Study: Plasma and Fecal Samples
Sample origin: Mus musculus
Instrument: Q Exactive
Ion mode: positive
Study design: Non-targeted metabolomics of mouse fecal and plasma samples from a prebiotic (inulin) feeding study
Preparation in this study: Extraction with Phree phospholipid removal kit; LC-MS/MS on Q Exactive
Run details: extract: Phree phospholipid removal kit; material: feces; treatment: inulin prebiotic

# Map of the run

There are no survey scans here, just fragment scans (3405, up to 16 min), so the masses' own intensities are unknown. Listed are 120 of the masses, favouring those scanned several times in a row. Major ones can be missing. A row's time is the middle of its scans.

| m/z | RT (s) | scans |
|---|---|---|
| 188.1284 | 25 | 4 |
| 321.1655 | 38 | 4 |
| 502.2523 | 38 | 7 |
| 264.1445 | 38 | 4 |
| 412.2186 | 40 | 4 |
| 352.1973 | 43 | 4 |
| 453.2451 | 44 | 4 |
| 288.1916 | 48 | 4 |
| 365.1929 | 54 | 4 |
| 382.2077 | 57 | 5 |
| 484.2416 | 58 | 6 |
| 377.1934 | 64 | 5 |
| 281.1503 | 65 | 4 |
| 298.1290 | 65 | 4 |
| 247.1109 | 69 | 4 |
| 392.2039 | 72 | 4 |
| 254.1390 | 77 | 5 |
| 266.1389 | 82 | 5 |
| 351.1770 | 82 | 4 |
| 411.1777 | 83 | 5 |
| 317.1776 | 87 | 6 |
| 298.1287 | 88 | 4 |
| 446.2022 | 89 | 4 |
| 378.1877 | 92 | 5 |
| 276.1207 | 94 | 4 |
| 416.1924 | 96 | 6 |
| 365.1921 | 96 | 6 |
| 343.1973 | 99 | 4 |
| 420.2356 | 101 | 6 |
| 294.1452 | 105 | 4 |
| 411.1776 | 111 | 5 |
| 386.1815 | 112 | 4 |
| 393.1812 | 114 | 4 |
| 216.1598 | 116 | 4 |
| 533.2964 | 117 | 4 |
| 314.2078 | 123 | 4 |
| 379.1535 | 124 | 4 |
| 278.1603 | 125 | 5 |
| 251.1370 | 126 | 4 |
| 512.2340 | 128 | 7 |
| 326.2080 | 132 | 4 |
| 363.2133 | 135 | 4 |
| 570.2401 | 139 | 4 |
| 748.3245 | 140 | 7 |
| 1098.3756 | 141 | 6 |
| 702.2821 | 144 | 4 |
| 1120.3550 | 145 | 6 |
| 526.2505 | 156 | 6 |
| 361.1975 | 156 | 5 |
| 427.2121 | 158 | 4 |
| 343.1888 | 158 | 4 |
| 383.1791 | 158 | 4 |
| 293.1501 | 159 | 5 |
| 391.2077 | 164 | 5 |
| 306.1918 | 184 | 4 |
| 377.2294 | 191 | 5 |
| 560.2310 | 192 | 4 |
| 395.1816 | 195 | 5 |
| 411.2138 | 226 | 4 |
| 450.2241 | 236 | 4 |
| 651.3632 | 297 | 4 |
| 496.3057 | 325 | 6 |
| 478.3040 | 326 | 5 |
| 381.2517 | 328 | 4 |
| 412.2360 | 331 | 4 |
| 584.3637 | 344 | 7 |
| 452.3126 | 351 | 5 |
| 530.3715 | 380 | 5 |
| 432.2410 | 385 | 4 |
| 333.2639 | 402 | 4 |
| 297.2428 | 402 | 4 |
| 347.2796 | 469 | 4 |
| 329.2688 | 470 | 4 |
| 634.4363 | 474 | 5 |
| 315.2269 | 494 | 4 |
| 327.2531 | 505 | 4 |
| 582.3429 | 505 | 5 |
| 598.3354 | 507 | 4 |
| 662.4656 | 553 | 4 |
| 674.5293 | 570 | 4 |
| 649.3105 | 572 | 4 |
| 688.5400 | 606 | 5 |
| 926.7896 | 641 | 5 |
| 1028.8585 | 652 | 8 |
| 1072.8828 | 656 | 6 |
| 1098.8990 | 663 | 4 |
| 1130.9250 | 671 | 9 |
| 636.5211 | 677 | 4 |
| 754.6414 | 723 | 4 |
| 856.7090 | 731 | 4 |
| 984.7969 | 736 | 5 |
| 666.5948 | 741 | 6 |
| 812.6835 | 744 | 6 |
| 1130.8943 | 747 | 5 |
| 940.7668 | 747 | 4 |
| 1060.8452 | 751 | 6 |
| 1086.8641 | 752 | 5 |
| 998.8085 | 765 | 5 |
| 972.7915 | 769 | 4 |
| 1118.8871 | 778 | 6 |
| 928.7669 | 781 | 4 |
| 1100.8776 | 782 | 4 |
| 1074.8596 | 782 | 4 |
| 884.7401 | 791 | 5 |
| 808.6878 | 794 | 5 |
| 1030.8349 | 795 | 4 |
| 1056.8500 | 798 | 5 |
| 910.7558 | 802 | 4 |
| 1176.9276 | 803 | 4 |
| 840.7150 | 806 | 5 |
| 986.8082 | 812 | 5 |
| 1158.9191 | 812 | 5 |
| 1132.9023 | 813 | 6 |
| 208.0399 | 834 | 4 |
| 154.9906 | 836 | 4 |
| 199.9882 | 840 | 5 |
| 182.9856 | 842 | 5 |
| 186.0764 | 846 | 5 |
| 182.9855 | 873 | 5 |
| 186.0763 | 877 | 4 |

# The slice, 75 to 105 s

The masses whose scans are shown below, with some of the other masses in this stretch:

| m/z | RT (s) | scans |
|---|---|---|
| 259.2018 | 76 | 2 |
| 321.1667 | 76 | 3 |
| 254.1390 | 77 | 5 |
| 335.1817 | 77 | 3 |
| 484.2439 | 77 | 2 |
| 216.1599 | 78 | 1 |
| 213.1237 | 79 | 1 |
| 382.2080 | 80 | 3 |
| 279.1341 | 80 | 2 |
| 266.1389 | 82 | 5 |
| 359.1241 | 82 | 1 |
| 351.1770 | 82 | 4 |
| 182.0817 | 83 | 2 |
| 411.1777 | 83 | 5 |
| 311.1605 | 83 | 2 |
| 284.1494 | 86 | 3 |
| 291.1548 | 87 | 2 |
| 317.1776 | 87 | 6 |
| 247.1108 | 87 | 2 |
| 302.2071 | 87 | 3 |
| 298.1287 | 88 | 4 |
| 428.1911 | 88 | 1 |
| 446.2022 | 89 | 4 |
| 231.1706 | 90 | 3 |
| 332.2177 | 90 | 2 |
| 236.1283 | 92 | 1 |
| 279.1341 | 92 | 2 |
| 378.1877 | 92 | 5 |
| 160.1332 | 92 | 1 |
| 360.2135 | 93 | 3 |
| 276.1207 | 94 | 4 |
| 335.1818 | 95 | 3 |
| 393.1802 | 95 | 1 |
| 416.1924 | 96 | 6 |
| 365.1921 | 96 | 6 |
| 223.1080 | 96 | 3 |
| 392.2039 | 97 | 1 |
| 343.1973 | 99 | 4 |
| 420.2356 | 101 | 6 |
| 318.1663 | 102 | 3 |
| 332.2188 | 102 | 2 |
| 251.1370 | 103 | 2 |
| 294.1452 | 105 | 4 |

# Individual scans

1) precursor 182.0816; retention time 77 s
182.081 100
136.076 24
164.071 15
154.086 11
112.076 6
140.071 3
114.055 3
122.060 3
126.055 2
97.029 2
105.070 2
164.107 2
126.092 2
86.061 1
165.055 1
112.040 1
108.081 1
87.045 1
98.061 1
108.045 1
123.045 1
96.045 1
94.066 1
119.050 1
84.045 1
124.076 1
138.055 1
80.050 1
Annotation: Composition C9H12NO3+; not identified further. Confidence 0.99.
Peak assignments:
m/z 182.081 C9H12NO3+ precursor
m/z 165.055 C9H9O3+
m/z 164.071 C9H10NO2+
m/z 154.086 C8H12NO2+
m/z 140.071 C7H10NO2+
m/z 136.076 C8H10NO+
m/z 126.092 C7H12NO+
m/z 126.055 C6H8NO2+
m/z 122.060 C7H8NO+
m/z 114.055 C5H8NO2+
m/z 112.076 C6H10NO+
m/z 112.040 C5H6NO2+
m/z 108.081 C7H10N+
m/z 108.045 C6H6NO+
m/z 105.070 C8H9+
m/z 98.061 C5H8NO+
m/z 97.029 C5H5O2+
m/z 87.045 C4H7O2+
m/z 86.061 C4H8NO+

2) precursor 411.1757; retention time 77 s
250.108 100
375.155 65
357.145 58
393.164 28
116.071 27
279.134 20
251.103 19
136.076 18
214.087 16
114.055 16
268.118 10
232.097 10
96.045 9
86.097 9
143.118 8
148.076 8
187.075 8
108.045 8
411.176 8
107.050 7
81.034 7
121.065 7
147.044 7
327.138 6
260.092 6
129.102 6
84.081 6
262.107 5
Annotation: Ion formula probably C19H27N2O8+. Confidence 0.58.
Structure candidates for C19H26N2O8 [M+H]+, most likely first:
O=C(O)C1CCCN1C(=O)C(Cc1ccc(O)cc1)NCC1(O)OCC(O)C1O (in silico) (0.15)
other (0.85)
Peak assignments:
m/z 411.176 C19H27N2O8+ precursor
m/z 375.155 C19H23N2O6+
m/z 357.145 C19H21N2O5+
m/z 279.134 C14H19N2O4+
m/z 268.118 C13H18NO5+
m/z 262.107 C14H16NO4+
m/z 260.092 C14H14NO4+
m/z 251.103 C12H15N2O4+
m/z 250.108 C13H16NO4+
m/z 232.097 C13H14NO3+
m/z 214.087 C13H12NO2+
m/z 187.075 C12H11O2+
m/z 148.076 C9H10NO+
m/z 147.044 C9H7O2+
m/z 143.118 C7H15N2O+
m/z 136.076 C8H10NO+
m/z 129.102 C6H13N2O+
m/z 121.065 C8H9O+
m/z 116.071 C5H10NO2+
m/z 114.055 C5H8NO2+
m/z 108.045 C6H6NO+
m/z 107.050 C7H7O+
m/z 96.045 C5H6NO+
m/z 86.097 C5H12N+
m/z 84.081 C5H10N+
m/z 81.034 C5H5O+

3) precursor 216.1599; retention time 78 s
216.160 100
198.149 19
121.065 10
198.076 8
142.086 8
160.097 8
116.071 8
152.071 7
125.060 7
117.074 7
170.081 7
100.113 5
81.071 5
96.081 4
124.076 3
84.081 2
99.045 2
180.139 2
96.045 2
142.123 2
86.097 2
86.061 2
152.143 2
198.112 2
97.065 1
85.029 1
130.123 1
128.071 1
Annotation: Ion C11H22NO3+, likely [M+H]+ of C11H21NO3; structure open. Confidence 0.72.
Peak assignments:
m/z 216.160 C11H22NO3+ precursor
m/z 198.149 C11H20NO2+
m/z 180.139 C11H18NO+
m/z 160.097 C7H14NO3+
m/z 152.143 C10H18N+
m/z 142.123 C8H16NO+
m/z 142.086 C7H12NO2+
m/z 130.123 C7H16NO+
m/z 128.071 C6H10NO2+
m/z 121.065 C8H9O+
m/z 116.071 C5H10NO2+
m/z 100.113 C6H14N+
m/z 99.045 C5H7O2+
m/z 97.065 C6H9O+
m/z 96.081 C6H10N+
m/z 96.045 C5H6NO+
m/z 86.097 C5H12N+
m/z 86.061 C4H8NO+
m/z 85.029 C4H5O2+
m/z 84.081 C5H10N+
m/z 81.071 C6H9+

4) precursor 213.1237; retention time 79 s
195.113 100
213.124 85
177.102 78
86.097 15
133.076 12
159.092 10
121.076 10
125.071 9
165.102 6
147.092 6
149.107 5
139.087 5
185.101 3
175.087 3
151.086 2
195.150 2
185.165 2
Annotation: Ion C10H17N2O3+, likely [M+H]+ of C10H16N2O3; structure open. Confidence 0.98. Class: Diazines.
Structure candidates for C10H16N2O3 [M+H]+, most likely first:
OCCc1cnc(CCO)c(CCO)n1 (in silico) (0.15)
CC(O)c1nc(CCO)cnc1CCO (in silico) (0.03)
other (0.82)
Peak assignments:
m/z 213.124 C10H17N2O3+ precursor
m/z 195.113 C10H15N2O2+
m/z 177.102 C10H13N2O+
m/z 165.102 C9H13N2O+
m/z 159.092 C10H11N2+
m/z 149.107 C9H13N2+
m/z 147.092 C9H11N2+
m/z 139.087 C7H11N2O+
m/z 133.076 C8H9N2+
m/z 125.071 C6H9N2O+
m/z 121.076 C7H9N2+
m/z 86.097 C5H12N+

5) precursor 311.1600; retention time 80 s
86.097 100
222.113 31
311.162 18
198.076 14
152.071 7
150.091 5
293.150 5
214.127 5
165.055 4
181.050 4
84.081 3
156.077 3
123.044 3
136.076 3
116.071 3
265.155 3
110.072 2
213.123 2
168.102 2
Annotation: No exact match. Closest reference: Ile-Tyr, CCC(C)C(N)C(=O)NC(Cc1ccc(O)cc1)C(=O)O ([M+H]+ 295.1652), shifted by +15.9949 (+O). 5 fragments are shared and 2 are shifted. So [M+H]+ of C15H22N2O5. Treat the relationship as a lead only.
Peak assignments:
m/z 311.162 C15H23N2O5+ precursor
m/z 198.076 C9H12NO4+
m/z 181.050 C9H9O4+
m/z 165.055 C9H9O3+
m/z 152.071 C8H10NO2+
m/z 136.076 C8H10NO+
m/z 123.044 C7H7O2+
m/z 86.097 C5H12N+
m/z 84.081 C5H10N+

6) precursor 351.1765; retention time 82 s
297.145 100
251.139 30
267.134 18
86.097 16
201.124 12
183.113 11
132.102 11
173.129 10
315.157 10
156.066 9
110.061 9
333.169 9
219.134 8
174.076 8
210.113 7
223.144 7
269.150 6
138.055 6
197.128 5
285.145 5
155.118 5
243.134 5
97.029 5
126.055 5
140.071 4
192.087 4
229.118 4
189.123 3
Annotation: Ion C14H27N2O8+, likely [M+H]+ of C14H26N2O8; structure open. Confidence 0.98.
Peak assignments:
m/z 315.157 C14H23N2O6+
m/z 297.145 C14H21N2O5+
m/z 285.145 C13H21N2O5+
m/z 269.150 C13H21N2O4+
m/z 267.134 C13H19N2O4+
m/z 251.139 C13H19N2O3+
m/z 243.134 C11H19N2O4+
m/z 223.144 C12H19N2O2+
m/z 219.134 C9H19N2O4+
m/z 210.113 C11H16NO3+
m/z 201.124 C9H17N2O3+
m/z 197.128 C10H17N2O2+
m/z 192.087 C7H14NO5+
m/z 183.113 C9H15N2O2+
m/z 174.076 C7H12NO4+
m/z 173.129 C8H17N2O2+
m/z 156.066 C7H10NO3+
m/z 155.118 C8H15N2O+
m/z 140.071 C7H10NO2+
m/z 138.055 C7H8NO2+
m/z 132.102 C6H14NO2+
m/z 126.055 C6H8NO2+
m/z 110.061 C6H8NO+
m/z 97.029 C5H5O2+
m/z 86.097 C5H12N+

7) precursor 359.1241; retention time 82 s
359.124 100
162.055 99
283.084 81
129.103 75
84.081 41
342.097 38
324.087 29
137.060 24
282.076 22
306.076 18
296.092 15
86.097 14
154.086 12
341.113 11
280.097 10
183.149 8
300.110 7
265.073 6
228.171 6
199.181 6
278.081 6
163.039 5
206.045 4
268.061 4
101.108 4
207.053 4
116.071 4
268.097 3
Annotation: Ion formula probably C18H19N2O6+. Confidence 0.78.
Peak assignments:
m/z 359.124 C18H19N2O6+ precursor
m/z 342.097 C18H16NO6+
m/z 341.113 C18H17N2O5+
m/z 324.087 C18H14NO5+
m/z 306.076 C18H12NO4+
m/z 296.092 C17H14NO4+
m/z 283.084 C16H13NO4+•
m/z 282.076 C16H12NO4+
m/z 280.097 C17H14NO3+
m/z 278.081 C17H12NO3+
m/z 268.061 C15H10NO4+
m/z 206.045 C10H8NO4+
m/z 163.039 C9H7O3+
m/z 162.055 C9H8NO2+
m/z 154.086 C8H12NO2+
m/z 137.060 C8H9O2+
m/z 129.103 C6H13N2O+
m/z 86.097 C5H12N+
m/z 84.081 C5H10N+

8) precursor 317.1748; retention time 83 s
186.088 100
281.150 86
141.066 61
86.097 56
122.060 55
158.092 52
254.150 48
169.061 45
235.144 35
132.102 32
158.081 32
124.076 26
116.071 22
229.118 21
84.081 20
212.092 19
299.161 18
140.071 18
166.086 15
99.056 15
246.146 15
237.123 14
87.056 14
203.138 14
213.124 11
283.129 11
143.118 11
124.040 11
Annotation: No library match. No formula scored well. Low-mass fragments fit 158.092 C6H12N3O2+, 141.066 C6H9N2O2+, 140.071 C7H10NO2+, 124.076 C7H10NO+, 124.040 C6H6NO2+, 122.060 C7H8NO+, 116.071 C5H10NO2+, 99.056 C4H7N2O+, 87.056 C3H7N2O+, 86.097 C5H12N+, 84.081 C5H10N+. Often a marker: 86.097 (leucine or isoleucine immonium), 84.081 (lysine or pipecolate immonium); isomers are possible.

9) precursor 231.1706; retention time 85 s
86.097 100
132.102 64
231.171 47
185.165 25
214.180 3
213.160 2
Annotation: Ion C11H23N2O3+, likely [M+H]+ of C11H22N2O3; structure open. Confidence 0.99.
Structure candidates for C11H22N2O3 [M+H]+, most likely first:
Valylleucine, CC(C)CC(NC(=O)C(N)C(C)C)C(=O)O (0.25)
ValylIsoleucine, CCC(C)C(NC(=O)C(N)C(C)C)C(=O)O (0.11)
Leucylvaline, CC(C)CC(N)C(=O)NC(C(=O)O)C(C)C (0.04)
other (0.60)
Peak assignments:
m/z 231.171 C11H23N2O3+ precursor
m/z 185.165 C10H21N2O+
m/z 132.102 C6H14NO2+
m/z 86.097 C5H12N+

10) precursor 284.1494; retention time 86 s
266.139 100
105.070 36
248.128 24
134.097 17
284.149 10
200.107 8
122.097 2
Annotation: Level 3: related to the [M+H]+ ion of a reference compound, OCC(O)C(O)C(O)C(CO)NCCc1ccccc1, with -H2 (-2.0157 Da). 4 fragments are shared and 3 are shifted. Ion C14H22NO5+, neutral C14H21NO5. Likely change: two fewer hydrogens (one more ring or double bond).
Peak assignments:
m/z 284.149 C14H22NO5+ precursor
m/z 266.139 C14H20NO4+
m/z 248.128 C14H18NO3+
m/z 134.097 C9H12N+
m/z 122.097 C8H12N+
m/z 105.070 C8H9+

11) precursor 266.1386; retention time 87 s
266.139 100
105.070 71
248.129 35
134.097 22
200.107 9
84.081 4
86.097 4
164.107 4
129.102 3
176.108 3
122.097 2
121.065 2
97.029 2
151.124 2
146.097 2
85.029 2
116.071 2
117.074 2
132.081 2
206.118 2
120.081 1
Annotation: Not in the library, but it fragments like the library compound (O=C(O)C(O)C(O)C(O)C(O)CNCCc1ccccc1) offset by -34.0055 = -H2O2. 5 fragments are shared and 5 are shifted. Ion C14H20NO4+, neutral C14H19NO4. The link is tentative.
Peak assignments:
m/z 266.139 C14H20NO4+ precursor
m/z 248.129 C14H18NO3+
m/z 206.118 C12H16NO2+
m/z 164.107 C10H14NO+
m/z 134.097 C9H12N+
m/z 122.097 C8H12N+
m/z 105.070 C8H9+

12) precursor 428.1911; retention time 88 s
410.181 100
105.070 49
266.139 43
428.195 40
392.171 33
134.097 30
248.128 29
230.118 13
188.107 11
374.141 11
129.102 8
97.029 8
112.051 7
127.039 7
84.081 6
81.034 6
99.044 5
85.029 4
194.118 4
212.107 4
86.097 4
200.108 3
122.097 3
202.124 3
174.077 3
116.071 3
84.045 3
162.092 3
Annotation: Ion formula probably C20H30NO9+. Confidence 0.80.
Peak assignments:
m/z 428.195 C20H30NO9+ precursor
m/z 410.181 C20H28NO8+
m/z 392.171 C20H26NO7+
m/z 266.139 C14H20NO4+
m/z 248.128 C14H18NO3+
m/z 230.118 C14H16NO2+
m/z 188.107 C12H14NO+
m/z 134.097 C9H12N+
m/z 127.039 C6H7O3+
m/z 105.070 C8H9+
m/z 99.044 C5H7O2+
m/z 97.029 C5H5O2+
m/z 85.029 C4H5O2+
m/z 84.081 C5H10N+
m/z 81.034 C5H5O+

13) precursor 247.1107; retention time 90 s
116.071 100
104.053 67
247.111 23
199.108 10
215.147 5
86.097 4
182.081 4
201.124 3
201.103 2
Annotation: [M+H]+ of C10H18N2O3S; probably Methionylproline, CSCCC(N)C(=O)N1CCCC1C(=O)O or a near isomer. Confidence 0.71. Class: Carboxylic acids and derivatives.
Peak assignments:
m/z 247.111 C10H19N2O3S+ precursor
m/z 199.108 C9H15N2O3+
m/z 116.071 C5H10NO2+
m/z 104.053 C4H10NS+
m/z 86.097 C5H12N+

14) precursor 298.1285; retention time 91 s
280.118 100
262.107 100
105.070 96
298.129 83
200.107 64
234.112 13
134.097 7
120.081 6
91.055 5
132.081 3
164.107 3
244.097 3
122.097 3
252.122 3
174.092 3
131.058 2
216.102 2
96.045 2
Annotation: Ion C14H20NO6+, likely [M+H]+ of C14H19NO6; structure open. Confidence 0.98.
Structure candidates for C14H19NO6 [M+H]+, most likely first:
O=C(NCCc1ccccc1)C1OC(O)C(O)C(O)C1O (in silico) (0.17)
Phenethylamine glucuronide, O=C(O)C1OC(NCCc2ccccc2)C(O)C(O)C1O (0.05)
O=CC(O)C(O)C(O)C(O)C(=O)NCCc1ccccc1 (in silico) (0.04)
other (0.74)
Peak assignments:
m/z 298.129 C14H20NO6+ precursor
m/z 280.118 C14H18NO5+
m/z 262.107 C14H16NO4+
m/z 234.112 C13H16NO3+
m/z 200.107 C13H14NO+
m/z 134.097 C9H12N+
m/z 120.081 C8H10N+
m/z 105.070 C8H9+
m/z 91.055 C7H7+

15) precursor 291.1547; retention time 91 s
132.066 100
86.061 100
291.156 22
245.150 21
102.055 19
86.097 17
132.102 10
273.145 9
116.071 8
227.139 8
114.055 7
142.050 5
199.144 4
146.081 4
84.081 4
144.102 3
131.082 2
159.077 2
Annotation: Ion C12H23N2O6+, likely [M+H]+ of C12H22N2O6; structure open. Confidence 1.00. Class: Carboxylic acids and derivatives.
Structure candidates for C12H22N2O6 [M+H]+, most likely first:
CCC(C)C(NC(=O)CNC(C(=O)O)C(C)O)C(=O)O (in silico) (0.07)
CC(C)CC(NC(=O)CNC(C(=O)O)C(C)O)C(=O)O (in silico) (0.06)
other (0.87)
Peak assignments:
m/z 291.156 C12H23N2O6+ precursor
m/z 273.145 C12H21N2O5+
m/z 245.150 C11H21N2O4+
m/z 227.139 C11H19N2O3+
m/z 199.144 C10H19N2O2+
m/z 142.050 C6H8NO3+
m/z 132.102 C6H14NO2+
m/z 132.066 C5H10NO3+
m/z 116.071 C5H10NO2+
m/z 114.055 C5H8NO2+
m/z 102.055 C4H8NO2+
m/z 86.097 C5H12N+
m/z 86.061 C4H8NO+

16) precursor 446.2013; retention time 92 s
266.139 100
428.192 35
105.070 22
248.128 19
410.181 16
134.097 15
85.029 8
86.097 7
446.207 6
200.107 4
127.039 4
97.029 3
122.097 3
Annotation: Ion C20H32NO10+, likely [M+H]+ of C20H31NO10; structure open. Confidence 1.00.
Peak assignments:
m/z 446.207 C20H32NO10+ precursor
m/z 428.192 C20H30NO9+
m/z 410.181 C20H28NO8+
m/z 266.139 C14H20NO4+
m/z 248.128 C14H18NO3+
m/z 200.107 C13H14NO+
m/z 134.097 C9H12N+
m/z 105.070 C8H9+
m/z 86.097 C5H12N+
m/z 85.029 C4H5O2+

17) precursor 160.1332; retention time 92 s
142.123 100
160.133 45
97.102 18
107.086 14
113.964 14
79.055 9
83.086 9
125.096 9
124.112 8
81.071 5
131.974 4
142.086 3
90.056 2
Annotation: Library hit: 8-aminooctanoic acid; C8H17NO2; [M+H]+; NCCCCCCCC(=O)O. A positional isomer or stereoisomer could give the same spectrum.
Peak assignments:
m/z 160.133 C8H18NO2+ precursor
m/z 142.123 C8H16NO+
m/z 125.096 C8H13O+
m/z 124.112 C8H14N+
m/z 107.086 C8H11+
m/z 97.102 C7H13+
m/z 83.086 C6H11+
m/z 81.071 C6H9+
m/z 79.055 C6H7+

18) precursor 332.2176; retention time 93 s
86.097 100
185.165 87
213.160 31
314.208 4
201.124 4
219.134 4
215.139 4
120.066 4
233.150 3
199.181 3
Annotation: Tentatively Leu-Val-Thr, CC(C)CC(N)C(=O)NC(C(=O)NC(C(=O)O)C(C)O)C(C)C or a related isomer (C15H29N3O5, [M+H]+). Confidence 0.51.
Structure candidates for C15H29N3O5 [M+H]+, most likely first:
Leu-Val-Thr, CC(C)CC(N)C(=O)NC(C(=O)NC(C(=O)O)C(C)O)C(C)C (0.09)
Val-Leu-Thr, CC(C)CC(NC(=O)C(N)C(C)C)C(=O)NC(C(=O)O)C(C)O (0.05)
Ile-Val-Thr, CCC(C)C(N)C(=O)NC(C(=O)NC(C(=O)O)C(C)O)C(C)C (0.04)
other (0.82)
Peak assignments:
m/z 314.208 C15H28N3O4+
m/z 213.160 C11H21N2O2+
m/z 201.124 C9H17N2O3+
m/z 185.165 C10H21N2O+
m/z 86.097 C5H12N+

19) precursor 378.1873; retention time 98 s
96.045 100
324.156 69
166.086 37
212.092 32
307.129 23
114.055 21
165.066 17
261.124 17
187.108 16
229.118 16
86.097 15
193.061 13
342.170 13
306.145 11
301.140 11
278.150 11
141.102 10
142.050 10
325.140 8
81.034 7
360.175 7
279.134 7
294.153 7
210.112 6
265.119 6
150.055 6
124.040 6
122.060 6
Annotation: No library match. Candidate ion formulas, none certain: C15H28N3O8+ 0.77. The first would be C15H27N3O8 as [M+H]+. If C15H28N3O8+: peaks explained: 325.140 C15H21N2O6+, 324.156 C15H22N3O5+, 307.129 C15H19N2O5+, 306.145 C15H20N3O4+, 301.140 C13H21N2O6+, 279.134 C14H19N2O4+, 278.150 C14H20N3O3+, 265.119 C13H17N2O4+, 261.124 C14H17N2O3+, 229.118 C10H17N2O4+, 212.092 C10H14NO4+, 210.112 C11H16NO3+, 193.061 C9H9N2O3+, 187.108 C8H15N2O3+, 166.086 C9H12NO2+, 165.066 C8H9N2O2+, 150.055 C8H8NO2+, 142.050 C6H8NO3+, 141.102 C7H13N2O+, 124.040 C6H6NO2+, 122.060 C7H8NO+, 114.055 C5H8NO2+, 96.045 C5H6NO+, 86.097 C5H12N+, 81.034 C5H5O+. Neutral losses: 3 H2O to 324.156.

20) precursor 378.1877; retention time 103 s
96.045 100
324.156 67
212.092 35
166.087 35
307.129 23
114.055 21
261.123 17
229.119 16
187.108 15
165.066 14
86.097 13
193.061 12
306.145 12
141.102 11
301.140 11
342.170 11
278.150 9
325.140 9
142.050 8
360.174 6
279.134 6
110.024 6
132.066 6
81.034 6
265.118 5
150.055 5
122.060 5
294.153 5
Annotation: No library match. Candidate ion formulas, none certain: C15H28N3O8+ 0.75. The first would be C15H27N3O8 as [M+H]+. If C15H28N3O8+: peaks explained: 325.140 C15H21N2O6+, 324.156 C15H22N3O5+, 307.129 C15H19N2O5+, 306.145 C15H20N3O4+, 301.140 C13H21N2O6+, 279.134 C14H19N2O4+, 278.150 C14H20N3O3+, 265.118 C13H17N2O4+, 261.123 C14H17N2O3+, 229.119 C10H17N2O4+, 212.092 C10H14NO4+, 193.061 C9H9N2O3+, 187.108 C8H15N2O3+, 166.087 C9H12NO2+, 165.066 C8H9N2O2+, 150.055 C8H8NO2+, 142.050 C6H8NO3+, 141.102 C7H13N2O+, 132.066 C5H10NO3+, 122.060 C7H8NO+, 114.055 C5H8NO2+, 110.024 C5H4NO2+, 96.045 C5H6NO+, 86.097 C5H12N+, 81.034 C5H5O+. Neutral losses: 3 H2O to 324.156.

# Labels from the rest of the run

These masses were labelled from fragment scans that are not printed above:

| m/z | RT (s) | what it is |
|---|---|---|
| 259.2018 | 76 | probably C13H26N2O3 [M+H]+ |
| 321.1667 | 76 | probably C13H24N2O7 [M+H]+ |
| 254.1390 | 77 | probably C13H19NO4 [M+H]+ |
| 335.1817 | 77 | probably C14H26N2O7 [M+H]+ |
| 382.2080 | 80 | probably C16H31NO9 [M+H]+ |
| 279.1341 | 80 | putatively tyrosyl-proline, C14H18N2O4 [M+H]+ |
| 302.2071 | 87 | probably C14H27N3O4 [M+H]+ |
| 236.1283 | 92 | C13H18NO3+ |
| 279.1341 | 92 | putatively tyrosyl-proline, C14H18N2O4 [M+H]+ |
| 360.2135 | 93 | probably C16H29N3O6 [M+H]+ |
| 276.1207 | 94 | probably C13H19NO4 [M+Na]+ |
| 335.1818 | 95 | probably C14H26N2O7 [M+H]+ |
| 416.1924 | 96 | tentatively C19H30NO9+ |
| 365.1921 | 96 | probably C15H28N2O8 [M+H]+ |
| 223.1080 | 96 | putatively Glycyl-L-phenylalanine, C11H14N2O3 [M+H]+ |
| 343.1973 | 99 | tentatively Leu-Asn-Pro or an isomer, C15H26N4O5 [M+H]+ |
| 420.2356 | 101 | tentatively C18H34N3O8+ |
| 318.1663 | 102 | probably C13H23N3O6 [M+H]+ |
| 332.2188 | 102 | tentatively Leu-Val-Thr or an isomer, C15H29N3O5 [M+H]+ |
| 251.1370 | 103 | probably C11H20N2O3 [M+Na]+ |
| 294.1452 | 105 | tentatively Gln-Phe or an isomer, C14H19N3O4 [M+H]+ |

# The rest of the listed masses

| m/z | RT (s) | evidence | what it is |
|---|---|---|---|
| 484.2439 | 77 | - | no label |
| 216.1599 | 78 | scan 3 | probably C11H21NO3 [M+H]+ |
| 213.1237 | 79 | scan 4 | probably C10H16N2O3 [M+H]+ |
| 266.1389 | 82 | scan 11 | C14H20NO4+ |
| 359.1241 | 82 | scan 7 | tentatively C18H19N2O6+ |
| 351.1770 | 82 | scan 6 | probably C14H26N2O8 [M+H]+ |
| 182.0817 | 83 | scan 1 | C9H12NO3+ |
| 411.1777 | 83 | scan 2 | tentatively C19H27N2O8+ |
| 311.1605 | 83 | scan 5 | probably C15H22N2O5 [M+H]+ |
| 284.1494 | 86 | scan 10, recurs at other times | probably C14H21NO5 [M+H]+ (perhaps background, or a peak's tail) |
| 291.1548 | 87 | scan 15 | probably C12H22N2O6 [M+H]+ |
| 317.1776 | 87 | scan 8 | no label |
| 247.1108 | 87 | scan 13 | likely Methionylproline or an isomer, C10H18N2O3S [M+H]+ |
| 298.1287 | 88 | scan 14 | probably C14H19NO6 [M+H]+ |
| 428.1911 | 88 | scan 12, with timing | probably [M+H-H2O]+ of the molecule that gives 446.2022 (C20H31NO10) |
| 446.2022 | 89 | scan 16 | probably C20H31NO10 [M+H]+ |
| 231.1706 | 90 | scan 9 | probably C11H22N2O3 [M+H]+ |
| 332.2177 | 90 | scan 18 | tentatively Leu-Val-Thr or an isomer, C15H29N3O5 [M+H]+ |
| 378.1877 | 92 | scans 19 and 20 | no label |
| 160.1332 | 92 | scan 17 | putatively 8-aminooctanoic acid, C8H17NO2 [M+H]+ |
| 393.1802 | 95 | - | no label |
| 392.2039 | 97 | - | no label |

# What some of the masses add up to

- At 89 s, 2 masses probably come from one molecule, C20H31NO10: 446.2022 [M+H]+ and 428.1911 [M+H-H2O]+.